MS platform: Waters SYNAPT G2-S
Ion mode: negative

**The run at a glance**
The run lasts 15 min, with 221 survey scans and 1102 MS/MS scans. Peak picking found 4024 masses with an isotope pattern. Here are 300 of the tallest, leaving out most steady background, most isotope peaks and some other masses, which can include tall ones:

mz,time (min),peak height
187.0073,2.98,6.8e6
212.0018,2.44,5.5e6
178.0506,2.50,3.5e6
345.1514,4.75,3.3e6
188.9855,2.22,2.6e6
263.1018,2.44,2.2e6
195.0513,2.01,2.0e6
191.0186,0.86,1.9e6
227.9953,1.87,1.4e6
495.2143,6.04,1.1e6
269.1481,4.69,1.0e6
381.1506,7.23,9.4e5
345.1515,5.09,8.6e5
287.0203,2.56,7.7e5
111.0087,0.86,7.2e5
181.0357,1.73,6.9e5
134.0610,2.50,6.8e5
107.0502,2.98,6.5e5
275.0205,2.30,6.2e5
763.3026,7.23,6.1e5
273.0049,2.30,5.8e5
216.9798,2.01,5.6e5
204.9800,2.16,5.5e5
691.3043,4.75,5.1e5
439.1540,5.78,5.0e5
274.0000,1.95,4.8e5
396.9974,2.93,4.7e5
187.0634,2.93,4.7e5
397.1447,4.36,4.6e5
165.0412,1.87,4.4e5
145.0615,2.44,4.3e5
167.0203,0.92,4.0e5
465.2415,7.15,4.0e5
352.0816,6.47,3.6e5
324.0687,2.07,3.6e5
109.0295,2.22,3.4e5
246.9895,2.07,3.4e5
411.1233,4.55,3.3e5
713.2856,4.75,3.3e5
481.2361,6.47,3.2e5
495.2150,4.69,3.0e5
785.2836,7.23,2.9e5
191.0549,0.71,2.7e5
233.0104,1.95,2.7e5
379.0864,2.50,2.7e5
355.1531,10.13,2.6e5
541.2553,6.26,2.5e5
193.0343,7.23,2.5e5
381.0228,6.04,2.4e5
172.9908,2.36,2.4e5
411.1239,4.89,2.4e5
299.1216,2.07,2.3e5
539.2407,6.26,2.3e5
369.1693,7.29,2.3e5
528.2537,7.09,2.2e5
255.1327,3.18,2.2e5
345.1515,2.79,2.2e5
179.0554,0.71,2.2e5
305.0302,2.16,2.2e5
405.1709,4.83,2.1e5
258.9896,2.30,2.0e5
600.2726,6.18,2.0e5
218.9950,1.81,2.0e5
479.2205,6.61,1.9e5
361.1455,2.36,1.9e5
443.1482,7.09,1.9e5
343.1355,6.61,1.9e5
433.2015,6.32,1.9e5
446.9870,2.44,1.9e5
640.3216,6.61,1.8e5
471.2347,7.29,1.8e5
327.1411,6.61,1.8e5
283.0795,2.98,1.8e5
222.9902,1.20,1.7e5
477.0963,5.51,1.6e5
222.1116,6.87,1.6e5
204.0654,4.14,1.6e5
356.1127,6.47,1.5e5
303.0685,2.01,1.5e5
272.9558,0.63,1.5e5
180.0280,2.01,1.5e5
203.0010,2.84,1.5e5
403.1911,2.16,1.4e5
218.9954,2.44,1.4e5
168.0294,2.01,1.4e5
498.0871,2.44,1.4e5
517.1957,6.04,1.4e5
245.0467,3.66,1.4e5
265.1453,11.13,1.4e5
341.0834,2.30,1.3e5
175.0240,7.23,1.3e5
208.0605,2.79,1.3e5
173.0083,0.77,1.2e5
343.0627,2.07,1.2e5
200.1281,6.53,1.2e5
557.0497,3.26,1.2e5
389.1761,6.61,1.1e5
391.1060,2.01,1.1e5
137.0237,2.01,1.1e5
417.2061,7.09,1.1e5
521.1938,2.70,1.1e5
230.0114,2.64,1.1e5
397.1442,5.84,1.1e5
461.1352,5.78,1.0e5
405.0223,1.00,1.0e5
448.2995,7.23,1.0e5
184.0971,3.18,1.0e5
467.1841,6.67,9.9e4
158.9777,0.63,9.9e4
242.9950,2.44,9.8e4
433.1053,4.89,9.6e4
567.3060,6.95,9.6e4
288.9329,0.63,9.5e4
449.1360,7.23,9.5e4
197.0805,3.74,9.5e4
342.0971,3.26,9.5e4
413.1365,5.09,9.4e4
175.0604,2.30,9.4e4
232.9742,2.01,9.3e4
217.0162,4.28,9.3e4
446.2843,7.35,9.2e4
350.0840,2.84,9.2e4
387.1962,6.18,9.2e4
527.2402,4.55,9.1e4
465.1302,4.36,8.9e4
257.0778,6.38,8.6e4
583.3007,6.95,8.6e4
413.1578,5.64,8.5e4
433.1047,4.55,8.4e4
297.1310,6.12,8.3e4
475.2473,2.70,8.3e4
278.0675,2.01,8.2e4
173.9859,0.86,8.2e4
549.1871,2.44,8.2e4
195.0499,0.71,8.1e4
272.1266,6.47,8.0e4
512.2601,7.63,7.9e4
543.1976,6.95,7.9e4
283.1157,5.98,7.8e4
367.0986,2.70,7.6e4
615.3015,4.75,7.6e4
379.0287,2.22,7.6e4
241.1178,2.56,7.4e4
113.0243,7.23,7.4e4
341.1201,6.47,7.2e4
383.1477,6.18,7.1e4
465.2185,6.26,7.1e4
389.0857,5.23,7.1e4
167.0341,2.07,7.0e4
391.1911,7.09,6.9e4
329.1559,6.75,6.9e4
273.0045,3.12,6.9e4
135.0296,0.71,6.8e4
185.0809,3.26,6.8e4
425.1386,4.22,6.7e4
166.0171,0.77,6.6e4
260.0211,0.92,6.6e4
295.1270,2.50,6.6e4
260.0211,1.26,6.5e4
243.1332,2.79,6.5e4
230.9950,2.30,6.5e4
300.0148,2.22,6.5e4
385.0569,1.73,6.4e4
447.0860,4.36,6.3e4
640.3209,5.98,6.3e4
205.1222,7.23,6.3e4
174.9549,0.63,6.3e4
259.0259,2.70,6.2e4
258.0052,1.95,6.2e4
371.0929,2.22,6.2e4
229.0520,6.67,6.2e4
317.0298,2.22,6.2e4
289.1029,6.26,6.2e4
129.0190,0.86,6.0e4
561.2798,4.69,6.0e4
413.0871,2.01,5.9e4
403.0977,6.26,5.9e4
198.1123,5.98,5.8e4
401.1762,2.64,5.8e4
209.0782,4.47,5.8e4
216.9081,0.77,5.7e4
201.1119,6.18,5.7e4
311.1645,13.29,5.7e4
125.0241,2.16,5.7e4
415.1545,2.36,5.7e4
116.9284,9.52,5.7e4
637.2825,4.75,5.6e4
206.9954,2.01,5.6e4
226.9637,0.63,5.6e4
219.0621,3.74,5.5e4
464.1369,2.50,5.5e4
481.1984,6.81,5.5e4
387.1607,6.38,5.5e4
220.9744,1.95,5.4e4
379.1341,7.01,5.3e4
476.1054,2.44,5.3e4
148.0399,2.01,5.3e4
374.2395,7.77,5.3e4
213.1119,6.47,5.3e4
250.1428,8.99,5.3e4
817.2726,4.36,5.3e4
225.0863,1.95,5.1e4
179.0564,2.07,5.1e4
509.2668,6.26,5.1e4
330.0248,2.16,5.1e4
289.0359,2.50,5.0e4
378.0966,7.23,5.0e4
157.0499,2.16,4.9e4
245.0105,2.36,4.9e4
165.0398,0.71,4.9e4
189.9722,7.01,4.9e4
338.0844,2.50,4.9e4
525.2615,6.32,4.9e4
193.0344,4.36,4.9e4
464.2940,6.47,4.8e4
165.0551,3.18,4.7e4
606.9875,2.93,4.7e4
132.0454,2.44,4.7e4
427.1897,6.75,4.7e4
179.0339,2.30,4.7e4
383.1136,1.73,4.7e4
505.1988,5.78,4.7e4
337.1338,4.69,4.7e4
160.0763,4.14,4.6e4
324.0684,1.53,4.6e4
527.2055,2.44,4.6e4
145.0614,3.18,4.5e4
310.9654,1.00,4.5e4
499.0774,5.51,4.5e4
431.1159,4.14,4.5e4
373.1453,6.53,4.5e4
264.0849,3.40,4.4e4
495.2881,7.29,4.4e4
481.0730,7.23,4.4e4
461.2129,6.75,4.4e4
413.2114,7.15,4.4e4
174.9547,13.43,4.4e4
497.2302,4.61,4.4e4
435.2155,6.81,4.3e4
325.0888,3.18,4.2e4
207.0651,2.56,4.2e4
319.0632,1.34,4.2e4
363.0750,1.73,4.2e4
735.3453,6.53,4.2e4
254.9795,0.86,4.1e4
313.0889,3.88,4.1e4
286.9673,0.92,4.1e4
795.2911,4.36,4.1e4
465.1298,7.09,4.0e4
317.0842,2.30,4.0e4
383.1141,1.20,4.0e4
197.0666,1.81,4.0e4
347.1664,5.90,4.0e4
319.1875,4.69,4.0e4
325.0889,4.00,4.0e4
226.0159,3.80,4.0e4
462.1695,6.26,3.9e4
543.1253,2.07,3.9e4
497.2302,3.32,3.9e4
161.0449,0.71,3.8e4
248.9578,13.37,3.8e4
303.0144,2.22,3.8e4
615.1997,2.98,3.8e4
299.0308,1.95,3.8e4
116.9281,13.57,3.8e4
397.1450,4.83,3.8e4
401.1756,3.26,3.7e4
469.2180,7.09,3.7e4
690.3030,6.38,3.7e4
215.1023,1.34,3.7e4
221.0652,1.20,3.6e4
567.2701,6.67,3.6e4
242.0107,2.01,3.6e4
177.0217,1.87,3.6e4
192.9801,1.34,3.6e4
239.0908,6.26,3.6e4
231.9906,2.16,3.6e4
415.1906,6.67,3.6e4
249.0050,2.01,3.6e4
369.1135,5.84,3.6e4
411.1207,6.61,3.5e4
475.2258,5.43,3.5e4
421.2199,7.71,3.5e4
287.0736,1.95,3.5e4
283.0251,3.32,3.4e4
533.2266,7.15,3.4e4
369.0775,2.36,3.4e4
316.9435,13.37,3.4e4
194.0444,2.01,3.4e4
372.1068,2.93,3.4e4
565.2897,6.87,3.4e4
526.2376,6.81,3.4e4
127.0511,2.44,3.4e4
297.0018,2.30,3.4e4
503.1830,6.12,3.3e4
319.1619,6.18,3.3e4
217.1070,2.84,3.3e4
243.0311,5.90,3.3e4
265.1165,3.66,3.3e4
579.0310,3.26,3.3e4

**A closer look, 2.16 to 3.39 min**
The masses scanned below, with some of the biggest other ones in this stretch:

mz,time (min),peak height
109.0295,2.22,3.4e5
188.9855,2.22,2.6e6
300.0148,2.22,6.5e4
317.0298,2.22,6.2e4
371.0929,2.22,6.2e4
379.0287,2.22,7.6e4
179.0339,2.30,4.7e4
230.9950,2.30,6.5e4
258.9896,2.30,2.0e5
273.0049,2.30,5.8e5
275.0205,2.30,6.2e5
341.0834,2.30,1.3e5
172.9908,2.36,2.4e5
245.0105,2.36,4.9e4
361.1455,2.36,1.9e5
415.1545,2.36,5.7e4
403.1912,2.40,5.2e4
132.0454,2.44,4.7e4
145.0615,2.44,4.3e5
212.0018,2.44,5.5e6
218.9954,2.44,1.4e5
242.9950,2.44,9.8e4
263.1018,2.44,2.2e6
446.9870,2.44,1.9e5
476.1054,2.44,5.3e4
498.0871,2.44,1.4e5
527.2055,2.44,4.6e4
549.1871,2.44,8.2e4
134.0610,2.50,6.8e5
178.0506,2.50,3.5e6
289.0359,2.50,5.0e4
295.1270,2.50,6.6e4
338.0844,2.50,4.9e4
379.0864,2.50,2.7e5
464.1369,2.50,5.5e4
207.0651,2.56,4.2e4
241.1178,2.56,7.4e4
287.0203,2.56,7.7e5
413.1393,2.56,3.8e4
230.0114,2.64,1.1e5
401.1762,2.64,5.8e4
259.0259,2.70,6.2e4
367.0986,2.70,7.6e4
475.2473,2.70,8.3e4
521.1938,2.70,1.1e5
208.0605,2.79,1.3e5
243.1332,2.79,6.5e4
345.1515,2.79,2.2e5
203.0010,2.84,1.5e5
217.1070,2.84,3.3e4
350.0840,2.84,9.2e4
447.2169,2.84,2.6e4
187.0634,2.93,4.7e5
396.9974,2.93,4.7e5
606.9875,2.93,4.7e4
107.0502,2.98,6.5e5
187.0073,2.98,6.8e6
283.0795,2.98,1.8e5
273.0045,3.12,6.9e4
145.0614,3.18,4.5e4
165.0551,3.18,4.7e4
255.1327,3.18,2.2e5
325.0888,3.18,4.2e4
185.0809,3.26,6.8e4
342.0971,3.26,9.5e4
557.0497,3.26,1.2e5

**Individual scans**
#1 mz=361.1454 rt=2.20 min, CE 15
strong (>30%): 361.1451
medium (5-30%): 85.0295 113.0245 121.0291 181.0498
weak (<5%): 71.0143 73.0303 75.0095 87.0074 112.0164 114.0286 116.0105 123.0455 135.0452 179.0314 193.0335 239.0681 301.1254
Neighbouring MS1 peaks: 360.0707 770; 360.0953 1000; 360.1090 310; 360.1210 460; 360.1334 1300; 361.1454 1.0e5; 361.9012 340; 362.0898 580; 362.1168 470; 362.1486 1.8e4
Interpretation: Neutral losses: C2H4O2 to 301.1254.

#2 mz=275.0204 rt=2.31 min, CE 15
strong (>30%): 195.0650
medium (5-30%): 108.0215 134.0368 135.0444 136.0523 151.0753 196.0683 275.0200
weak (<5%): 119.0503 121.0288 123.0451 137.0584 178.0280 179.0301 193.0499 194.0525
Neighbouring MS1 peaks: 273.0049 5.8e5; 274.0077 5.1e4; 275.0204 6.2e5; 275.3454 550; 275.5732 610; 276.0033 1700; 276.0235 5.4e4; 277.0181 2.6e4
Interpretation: Fragments: 195.0650 C10H11O4-, 151.0753 C9H11O2-, 135.0444 C8H7O2-, 123.0451 C7H7O2-. C10H12O7S, [M-H]-: Dihydro-ferulic acid sulfate or an isomer (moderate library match). OC(=O)CCc1ccc(OS(=O)(=O)O)c(OC)c1

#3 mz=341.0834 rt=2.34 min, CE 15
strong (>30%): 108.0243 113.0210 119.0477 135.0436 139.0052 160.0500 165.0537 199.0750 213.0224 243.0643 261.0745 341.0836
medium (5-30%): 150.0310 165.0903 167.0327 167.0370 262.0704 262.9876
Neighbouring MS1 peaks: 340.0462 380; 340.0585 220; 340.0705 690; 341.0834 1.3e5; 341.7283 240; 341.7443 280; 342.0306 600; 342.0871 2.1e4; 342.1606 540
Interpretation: Neutral losses: C6H8O6 to 165.0537.

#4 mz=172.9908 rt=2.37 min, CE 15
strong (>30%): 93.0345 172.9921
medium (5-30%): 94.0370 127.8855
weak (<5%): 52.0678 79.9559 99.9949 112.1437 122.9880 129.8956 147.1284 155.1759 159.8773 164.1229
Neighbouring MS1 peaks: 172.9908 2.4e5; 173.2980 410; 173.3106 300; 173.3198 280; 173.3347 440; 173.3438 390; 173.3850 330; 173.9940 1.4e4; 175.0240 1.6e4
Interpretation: Neutral losses: SO3 to 93.0345. Ion C6H5O4S-, likely [M-H]- of C6H6O4S; structure open. (p = 0.89) Class: Organic sulfuric acids and derivatives. A better scan would help confirm this.

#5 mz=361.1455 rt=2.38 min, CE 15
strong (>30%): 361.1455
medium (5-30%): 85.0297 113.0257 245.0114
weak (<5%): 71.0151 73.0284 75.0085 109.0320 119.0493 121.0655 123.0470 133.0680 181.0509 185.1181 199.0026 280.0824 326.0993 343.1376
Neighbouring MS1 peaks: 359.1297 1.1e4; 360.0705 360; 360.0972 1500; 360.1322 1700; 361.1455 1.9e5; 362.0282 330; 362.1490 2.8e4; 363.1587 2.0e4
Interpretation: Neutral losses: H2O to 343.1376.

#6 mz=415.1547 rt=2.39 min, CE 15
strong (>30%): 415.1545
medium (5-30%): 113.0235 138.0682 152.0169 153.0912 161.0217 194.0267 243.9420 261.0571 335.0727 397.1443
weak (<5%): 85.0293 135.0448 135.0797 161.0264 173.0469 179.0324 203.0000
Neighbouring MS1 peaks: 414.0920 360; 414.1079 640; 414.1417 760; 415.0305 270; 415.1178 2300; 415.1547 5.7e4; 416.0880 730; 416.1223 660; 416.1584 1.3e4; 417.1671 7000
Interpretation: Neutral losses: H2O to 397.1443. Formula candidates: C18H27N2O7S- 0.46.

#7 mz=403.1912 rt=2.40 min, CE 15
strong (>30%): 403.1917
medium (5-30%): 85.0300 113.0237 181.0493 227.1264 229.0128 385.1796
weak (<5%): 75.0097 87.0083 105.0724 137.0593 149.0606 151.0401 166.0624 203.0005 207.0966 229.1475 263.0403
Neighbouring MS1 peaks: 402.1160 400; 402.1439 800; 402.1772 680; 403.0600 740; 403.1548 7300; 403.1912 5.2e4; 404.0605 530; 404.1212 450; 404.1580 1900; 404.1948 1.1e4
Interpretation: Neutral losses: H2O to 385.1796.

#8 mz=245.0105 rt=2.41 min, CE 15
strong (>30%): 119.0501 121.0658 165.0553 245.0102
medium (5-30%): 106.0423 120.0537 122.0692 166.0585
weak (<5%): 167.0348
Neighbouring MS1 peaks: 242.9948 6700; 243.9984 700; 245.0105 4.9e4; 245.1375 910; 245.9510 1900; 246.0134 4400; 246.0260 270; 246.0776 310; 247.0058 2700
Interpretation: Neutral losses: O3S (sulfur trioxide) to 165.0553. C9H10O6S, seen as [M-H]-. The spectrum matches 3-(3-Hydroxyphenyl)propionic acid sulfate, O=C(O)CCc1cccc(OS(=O)(=O)O)c1 (MSI level 2). Isomers are not excluded.

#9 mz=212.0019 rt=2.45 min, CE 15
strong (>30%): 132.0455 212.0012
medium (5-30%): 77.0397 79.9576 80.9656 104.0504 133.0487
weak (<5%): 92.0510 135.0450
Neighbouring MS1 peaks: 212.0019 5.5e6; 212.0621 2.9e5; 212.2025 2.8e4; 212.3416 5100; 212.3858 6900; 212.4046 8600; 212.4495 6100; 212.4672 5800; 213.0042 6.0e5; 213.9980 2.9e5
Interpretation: Neutral formula C8H7NO4S ([M-H]-); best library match Indoxyl sulfate, SMILES O=S(=O)(O)Oc1c[nH]c2ccccc12.

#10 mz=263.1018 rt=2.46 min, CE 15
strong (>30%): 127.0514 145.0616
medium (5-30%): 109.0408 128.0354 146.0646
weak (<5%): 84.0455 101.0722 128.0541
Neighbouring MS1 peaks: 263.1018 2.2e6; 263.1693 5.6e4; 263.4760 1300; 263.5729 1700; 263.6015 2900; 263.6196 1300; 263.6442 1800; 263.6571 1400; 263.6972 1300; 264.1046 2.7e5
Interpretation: [M-H]- of Phenylacetylglutamine (C13H16N2O4); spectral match. N=C(O)CCC(N=C(O)Cc1ccccc1)C(=O)O

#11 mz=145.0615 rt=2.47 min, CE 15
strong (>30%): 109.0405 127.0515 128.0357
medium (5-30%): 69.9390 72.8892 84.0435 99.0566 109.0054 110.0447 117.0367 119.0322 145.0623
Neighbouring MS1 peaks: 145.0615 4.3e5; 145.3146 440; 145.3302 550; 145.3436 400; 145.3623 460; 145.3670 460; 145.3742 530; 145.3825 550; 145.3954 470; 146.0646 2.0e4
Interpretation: Comes out with scan 10, which has this ion among its fragments, so it may be a piece broken off in the ion source. Without that clue: Fragments: 128.0357 C5H6NO3-, 127.0515 C5H7N2O2-, 109.0405 C5H5N2O-, 99.0566 C4H7N2O-. Composition C5H9N2O3-; not identified further. (p = 1.00)

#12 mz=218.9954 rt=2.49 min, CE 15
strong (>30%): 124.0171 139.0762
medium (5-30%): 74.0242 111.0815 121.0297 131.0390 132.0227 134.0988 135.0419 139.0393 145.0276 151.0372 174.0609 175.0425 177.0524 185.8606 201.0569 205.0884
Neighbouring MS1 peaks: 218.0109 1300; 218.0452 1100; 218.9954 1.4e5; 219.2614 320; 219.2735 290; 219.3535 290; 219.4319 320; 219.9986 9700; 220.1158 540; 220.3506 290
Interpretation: Neutral losses: SO3 to 139.0393. Composition C7H7O6S-; not identified further. A better scan would help confirm this. Much of the strong signal is not assigned to this ion.

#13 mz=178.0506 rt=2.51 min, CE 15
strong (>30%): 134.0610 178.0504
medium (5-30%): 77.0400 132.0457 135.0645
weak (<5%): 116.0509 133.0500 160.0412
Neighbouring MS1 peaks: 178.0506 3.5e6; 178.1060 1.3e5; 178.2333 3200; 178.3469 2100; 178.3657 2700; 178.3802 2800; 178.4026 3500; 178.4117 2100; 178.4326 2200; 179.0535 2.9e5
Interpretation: Composition C9H8NO3-; not identified further. (p = 1.00)

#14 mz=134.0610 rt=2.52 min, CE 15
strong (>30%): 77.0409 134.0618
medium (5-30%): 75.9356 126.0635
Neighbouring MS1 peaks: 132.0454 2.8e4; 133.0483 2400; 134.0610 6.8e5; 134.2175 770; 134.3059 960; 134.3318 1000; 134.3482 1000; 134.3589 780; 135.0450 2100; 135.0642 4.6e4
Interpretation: Comes out with scan 13, whose fragments include this mass, so it may be a piece formed before the scan. From this scan alone: Composition C8H8NO-; not identified further. Possibly formed in the source. (p = 0.92)

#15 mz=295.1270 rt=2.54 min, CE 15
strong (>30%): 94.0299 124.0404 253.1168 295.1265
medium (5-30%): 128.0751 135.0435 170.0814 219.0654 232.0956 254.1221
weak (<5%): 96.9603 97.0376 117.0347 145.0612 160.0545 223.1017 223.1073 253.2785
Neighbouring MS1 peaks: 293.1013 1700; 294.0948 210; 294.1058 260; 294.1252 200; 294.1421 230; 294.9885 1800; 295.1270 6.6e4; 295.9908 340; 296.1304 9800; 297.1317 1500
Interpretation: Neutral losses: C2H2O to 253.1168. Composition C14H19N2O5-; not identified further. A better scan would help confirm this.

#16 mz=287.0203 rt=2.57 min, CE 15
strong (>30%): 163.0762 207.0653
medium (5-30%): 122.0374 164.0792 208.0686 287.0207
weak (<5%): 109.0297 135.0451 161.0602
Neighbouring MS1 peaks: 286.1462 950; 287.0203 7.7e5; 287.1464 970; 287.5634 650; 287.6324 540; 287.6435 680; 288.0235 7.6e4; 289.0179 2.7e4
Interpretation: Neutral losses: SO3 to 207.0653. Ion C11H11O7S-, likely [M-H]- of C11H12O7S; structure open. (p = 0.84).
Possible structures for C11H12O7S [M-H]- (probability): O=C1CCC(Cc2ccc(O)c(OS(=O)(=O)O)c2)O1: 6%; O=C1CCC(Cc2ccc(OS(=O)(=O)O)c(O)c2)O1: 5%; something else: 89%

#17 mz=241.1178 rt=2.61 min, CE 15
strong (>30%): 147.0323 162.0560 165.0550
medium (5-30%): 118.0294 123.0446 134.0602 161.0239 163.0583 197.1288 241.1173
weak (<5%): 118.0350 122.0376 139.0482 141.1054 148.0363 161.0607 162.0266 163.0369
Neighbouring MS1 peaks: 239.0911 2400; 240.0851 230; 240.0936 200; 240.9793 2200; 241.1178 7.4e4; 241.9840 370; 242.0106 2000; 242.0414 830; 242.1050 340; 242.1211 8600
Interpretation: Neutral losses: CO2 to 197.1288. Ion C11H17N2O4-, likely [M-H]- of C11H18N2O4; structure open. A better scan would help confirm this. (p = 0.88).
Possible structures for C11H18N2O4 [M-H]- (probability): CCC=CCC(=O)NC(CCC(N)=O)C(=O)O (in silico): 10%; something else: 90%

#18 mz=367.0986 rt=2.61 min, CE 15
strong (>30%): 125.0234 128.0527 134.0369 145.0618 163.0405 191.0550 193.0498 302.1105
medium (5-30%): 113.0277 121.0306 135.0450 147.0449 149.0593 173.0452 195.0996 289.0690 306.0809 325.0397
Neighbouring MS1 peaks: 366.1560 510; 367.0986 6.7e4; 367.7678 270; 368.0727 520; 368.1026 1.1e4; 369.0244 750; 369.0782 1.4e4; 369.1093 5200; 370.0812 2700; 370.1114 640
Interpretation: Formula candidates: C12H19N2O11- 0.39.

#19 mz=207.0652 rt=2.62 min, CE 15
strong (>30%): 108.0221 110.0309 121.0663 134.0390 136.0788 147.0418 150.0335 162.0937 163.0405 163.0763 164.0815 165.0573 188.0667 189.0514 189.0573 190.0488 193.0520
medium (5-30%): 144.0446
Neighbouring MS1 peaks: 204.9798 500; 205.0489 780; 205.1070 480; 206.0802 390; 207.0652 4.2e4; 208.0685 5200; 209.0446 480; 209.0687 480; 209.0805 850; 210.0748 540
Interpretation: Elutes with scan 16, which has this ion among its fragments, so it may be a piece broken off in the ion source. Going by this scan only: Neutral losses: CO2 to 163.0763. Best ion formula, uncertain: C11H11O4-. Possibly formed in the source.

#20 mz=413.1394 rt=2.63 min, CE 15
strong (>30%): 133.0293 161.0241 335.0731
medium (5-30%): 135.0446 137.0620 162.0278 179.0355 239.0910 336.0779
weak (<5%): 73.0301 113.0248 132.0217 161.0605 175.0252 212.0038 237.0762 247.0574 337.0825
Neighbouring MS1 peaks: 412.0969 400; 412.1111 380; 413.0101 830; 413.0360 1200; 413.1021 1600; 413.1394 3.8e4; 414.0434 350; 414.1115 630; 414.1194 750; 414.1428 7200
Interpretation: Formula candidates: C18H25N2O7S- 0.21.

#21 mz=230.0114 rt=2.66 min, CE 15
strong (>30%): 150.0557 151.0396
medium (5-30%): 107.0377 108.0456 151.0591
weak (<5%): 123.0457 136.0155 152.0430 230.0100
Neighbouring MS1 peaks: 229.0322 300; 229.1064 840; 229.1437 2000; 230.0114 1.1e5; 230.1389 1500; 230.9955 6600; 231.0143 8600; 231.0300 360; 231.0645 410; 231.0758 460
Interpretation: Ion C8H8NO5S-, likely [M-H]- of C8H9NO5S; structure open. (p = 0.95).
Possible structures for C8H9NO5S [M-H]- (probability): (3-acetamidophenyl) hydrogen sulfate, CC(=O)Nc1cccc(OS(=O)(=O)O)c1: 10%; Captan SO3, O=C1N=C(OS(=O)(=O)O)C2CC=CCC12: 6%; NC(=O)Cc1cccc(OS(=O)(=O)O)c1 (in silico): 5%; something else: 79%

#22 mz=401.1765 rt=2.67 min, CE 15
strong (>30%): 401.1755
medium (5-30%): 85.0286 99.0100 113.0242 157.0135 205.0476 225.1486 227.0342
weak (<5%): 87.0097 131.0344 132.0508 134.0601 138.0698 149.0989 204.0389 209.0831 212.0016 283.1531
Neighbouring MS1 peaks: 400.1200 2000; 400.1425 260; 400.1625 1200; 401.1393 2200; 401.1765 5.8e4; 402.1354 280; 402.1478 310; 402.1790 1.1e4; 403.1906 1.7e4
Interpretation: Unassigned.

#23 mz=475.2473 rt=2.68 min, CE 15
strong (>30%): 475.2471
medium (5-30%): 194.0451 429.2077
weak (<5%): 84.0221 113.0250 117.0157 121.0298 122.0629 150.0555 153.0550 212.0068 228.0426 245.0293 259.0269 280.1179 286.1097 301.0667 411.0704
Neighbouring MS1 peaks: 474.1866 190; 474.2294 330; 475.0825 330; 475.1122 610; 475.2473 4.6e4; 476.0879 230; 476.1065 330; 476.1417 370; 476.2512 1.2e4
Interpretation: Neutral losses: C2H6O to 429.2077.

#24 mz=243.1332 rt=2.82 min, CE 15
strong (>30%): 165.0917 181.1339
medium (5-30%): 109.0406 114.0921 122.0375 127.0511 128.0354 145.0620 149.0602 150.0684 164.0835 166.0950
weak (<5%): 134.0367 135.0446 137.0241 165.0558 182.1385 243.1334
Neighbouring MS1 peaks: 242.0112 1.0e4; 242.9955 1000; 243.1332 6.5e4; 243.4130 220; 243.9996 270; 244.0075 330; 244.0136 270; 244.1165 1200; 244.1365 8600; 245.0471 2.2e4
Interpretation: Peaks explained: 181.1339 C10H17N2O-, 165.0917 C10H13O2-, 114.0921 C6H12NO-. Ion C11H19N2O4-, likely [M-H]- of C11H20N2O4; structure open. (p = 0.99).
Possible structures for C11H20N2O4 [M-H]- (probability): hexanoylglutamine, CCCCCC(=O)NC(CCC(N)=O)C(=O)O: 19%; isocaproylglutamine, CC(C)CCC(=O)NC(CCC(N)=O)C(=O)O: 9%; something else: 72%

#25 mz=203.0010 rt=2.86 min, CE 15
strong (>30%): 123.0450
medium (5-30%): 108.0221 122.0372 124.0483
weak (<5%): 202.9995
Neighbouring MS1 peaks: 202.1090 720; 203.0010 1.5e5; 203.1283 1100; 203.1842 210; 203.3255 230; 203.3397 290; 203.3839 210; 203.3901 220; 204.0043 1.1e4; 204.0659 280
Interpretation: Composition C7H7O5S-; not identified further. (p = 1.00)

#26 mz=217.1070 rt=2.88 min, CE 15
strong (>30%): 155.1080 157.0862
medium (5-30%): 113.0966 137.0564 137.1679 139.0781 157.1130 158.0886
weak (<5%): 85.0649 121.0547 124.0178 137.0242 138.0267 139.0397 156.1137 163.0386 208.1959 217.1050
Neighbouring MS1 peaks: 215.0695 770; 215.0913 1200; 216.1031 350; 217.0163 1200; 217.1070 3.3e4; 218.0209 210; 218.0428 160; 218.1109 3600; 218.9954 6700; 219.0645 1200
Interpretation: Composition C10H17O5-; not identified further. (p = 0.97)

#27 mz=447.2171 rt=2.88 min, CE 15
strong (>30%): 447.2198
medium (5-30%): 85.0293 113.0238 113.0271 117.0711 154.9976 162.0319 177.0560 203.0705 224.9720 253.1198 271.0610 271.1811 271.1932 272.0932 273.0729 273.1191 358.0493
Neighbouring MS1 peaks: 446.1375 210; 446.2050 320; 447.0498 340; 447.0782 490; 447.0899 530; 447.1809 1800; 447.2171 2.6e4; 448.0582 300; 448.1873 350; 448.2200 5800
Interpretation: Formula candidates: C20H35N2O7S- 0.24.

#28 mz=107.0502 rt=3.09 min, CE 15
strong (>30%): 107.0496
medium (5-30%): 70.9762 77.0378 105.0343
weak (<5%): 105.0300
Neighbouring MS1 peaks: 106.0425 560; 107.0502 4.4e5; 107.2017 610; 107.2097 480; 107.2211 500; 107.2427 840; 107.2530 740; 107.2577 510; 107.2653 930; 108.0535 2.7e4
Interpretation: Composition C7H7O-; not identified further. Possibly formed in the source.

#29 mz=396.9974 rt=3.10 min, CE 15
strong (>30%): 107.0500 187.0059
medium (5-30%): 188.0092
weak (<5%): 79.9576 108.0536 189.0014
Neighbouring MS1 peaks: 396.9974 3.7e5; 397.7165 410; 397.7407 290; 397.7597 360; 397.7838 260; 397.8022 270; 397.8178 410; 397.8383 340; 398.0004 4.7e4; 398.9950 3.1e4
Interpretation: Formula candidates: C14H9N2O10S- 0.28.

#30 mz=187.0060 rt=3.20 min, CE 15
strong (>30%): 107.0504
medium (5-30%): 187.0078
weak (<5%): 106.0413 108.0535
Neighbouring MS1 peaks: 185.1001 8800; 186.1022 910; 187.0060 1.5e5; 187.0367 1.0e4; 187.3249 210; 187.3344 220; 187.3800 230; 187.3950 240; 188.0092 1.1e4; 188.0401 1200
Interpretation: Neutral losses: SO3 to 107.0504. Composition C7H7O4S-; not identified further. A better scan would help confirm this. (p = 0.93)

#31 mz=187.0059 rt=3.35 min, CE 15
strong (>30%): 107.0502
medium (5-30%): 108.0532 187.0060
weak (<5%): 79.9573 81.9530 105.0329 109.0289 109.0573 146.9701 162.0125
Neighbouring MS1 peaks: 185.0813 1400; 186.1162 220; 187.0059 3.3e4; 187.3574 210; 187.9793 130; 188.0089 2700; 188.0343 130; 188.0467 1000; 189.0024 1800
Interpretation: Neutral losses: SO3 to 107.0502. Ion C7H7O4S-, likely [M-H]- of C7H8O4S; structure open. A better scan would help confirm this. (p = 0.83).
Possible structures for C7H8O4S [M-H]- (probability): p-Cresol sulfate, Cc1ccc(OS(=O)(=O)O)cc1: 21%; o-cresol sulfate, Cc1ccccc1OS(=O)(=O)O: 4%; something else: 75%

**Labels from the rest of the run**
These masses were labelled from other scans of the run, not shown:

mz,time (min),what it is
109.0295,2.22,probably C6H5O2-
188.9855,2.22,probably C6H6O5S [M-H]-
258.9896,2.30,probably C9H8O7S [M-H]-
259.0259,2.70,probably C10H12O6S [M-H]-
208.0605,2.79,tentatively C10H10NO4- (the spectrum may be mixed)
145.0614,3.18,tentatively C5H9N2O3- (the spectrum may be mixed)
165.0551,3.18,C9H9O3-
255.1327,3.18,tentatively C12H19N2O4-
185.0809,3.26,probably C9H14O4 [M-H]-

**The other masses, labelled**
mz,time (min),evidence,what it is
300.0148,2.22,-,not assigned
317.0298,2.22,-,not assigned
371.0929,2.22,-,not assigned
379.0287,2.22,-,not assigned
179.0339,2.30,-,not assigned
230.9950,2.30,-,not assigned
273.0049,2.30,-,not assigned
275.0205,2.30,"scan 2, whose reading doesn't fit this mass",not assigned
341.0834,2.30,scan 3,not assigned
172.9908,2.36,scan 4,probably C6H6O4S [M-H]-
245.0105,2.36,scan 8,"putatively 3-(3-Hydroxyphenyl)propionic acid sulfate, C9H10O6S [M-H]-"
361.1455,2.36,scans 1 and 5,not assigned
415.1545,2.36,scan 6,not assigned
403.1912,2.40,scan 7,not assigned
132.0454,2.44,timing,probably an in-source fragment of the molecule that gives 212.0018 (putatively Indoxyl sulfate)
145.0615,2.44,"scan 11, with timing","C5H9N2O3-, probably an in-source fragment of the molecule that gives 263.1018 (putatively Phenylacetylglutamine)"
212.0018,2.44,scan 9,"putatively Indoxyl sulfate, C8H7NO4S [M-H]-"
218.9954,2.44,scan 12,probably C7H7O6S- (the spectrum may be mixed)
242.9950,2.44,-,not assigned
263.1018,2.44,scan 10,"putatively Phenylacetylglutamine, C13H16N2O4 [M-H]-"
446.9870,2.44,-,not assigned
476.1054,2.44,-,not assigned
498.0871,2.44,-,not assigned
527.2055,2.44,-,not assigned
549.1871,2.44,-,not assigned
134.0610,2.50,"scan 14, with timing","C8H8NO-, probably an in-source fragment of the molecule that gives 178.0506 (C9H8NO3-)"
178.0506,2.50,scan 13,C9H8NO3-
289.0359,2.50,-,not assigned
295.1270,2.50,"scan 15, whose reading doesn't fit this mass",not assigned
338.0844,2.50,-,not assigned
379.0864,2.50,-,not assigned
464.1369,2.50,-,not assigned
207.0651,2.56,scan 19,tentatively C11H11O4-
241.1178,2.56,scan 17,probably C11H18N2O4 [M-H]-
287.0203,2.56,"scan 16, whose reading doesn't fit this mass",not assigned
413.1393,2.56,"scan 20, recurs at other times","not assigned (perhaps background, or a peak's tail)"
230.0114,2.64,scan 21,probably C8H9NO5S [M-H]-
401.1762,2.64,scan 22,not assigned
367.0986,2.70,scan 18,not assigned
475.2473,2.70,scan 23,not assigned
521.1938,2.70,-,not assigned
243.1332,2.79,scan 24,probably C11H20N2O4 [M-H]-
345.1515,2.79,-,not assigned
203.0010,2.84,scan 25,C7H7O5S-
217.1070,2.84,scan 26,C10H17O5-
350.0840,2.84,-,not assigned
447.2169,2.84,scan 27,not assigned
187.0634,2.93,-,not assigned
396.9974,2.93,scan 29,not assigned
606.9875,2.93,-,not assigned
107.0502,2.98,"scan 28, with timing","C7H7O-, probably an in-source fragment of the molecule that gives 187.0073 (C7H8O4S)"
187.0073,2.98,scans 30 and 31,probably C7H8O4S [M-H]-
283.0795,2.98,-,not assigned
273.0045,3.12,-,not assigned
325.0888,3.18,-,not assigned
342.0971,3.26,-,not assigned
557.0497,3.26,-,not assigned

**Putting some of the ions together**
- At 2.44 min, 2 masses probably come from one molecule, putatively Indoxyl sulfate (C8H7NO4S): 212.0018 [M-H]- and 132.0454 fragment.
- At 2.44 min, 2 masses probably come from one molecule, putatively Phenylacetylglutamine (C13H16N2O4): 263.1018 [M-H]- and 145.0615 fragment.
- At 2.98 min, 2 masses probably come from one molecule, C7H8O4S: 187.0073 [M-H]- and 107.0502 fragment.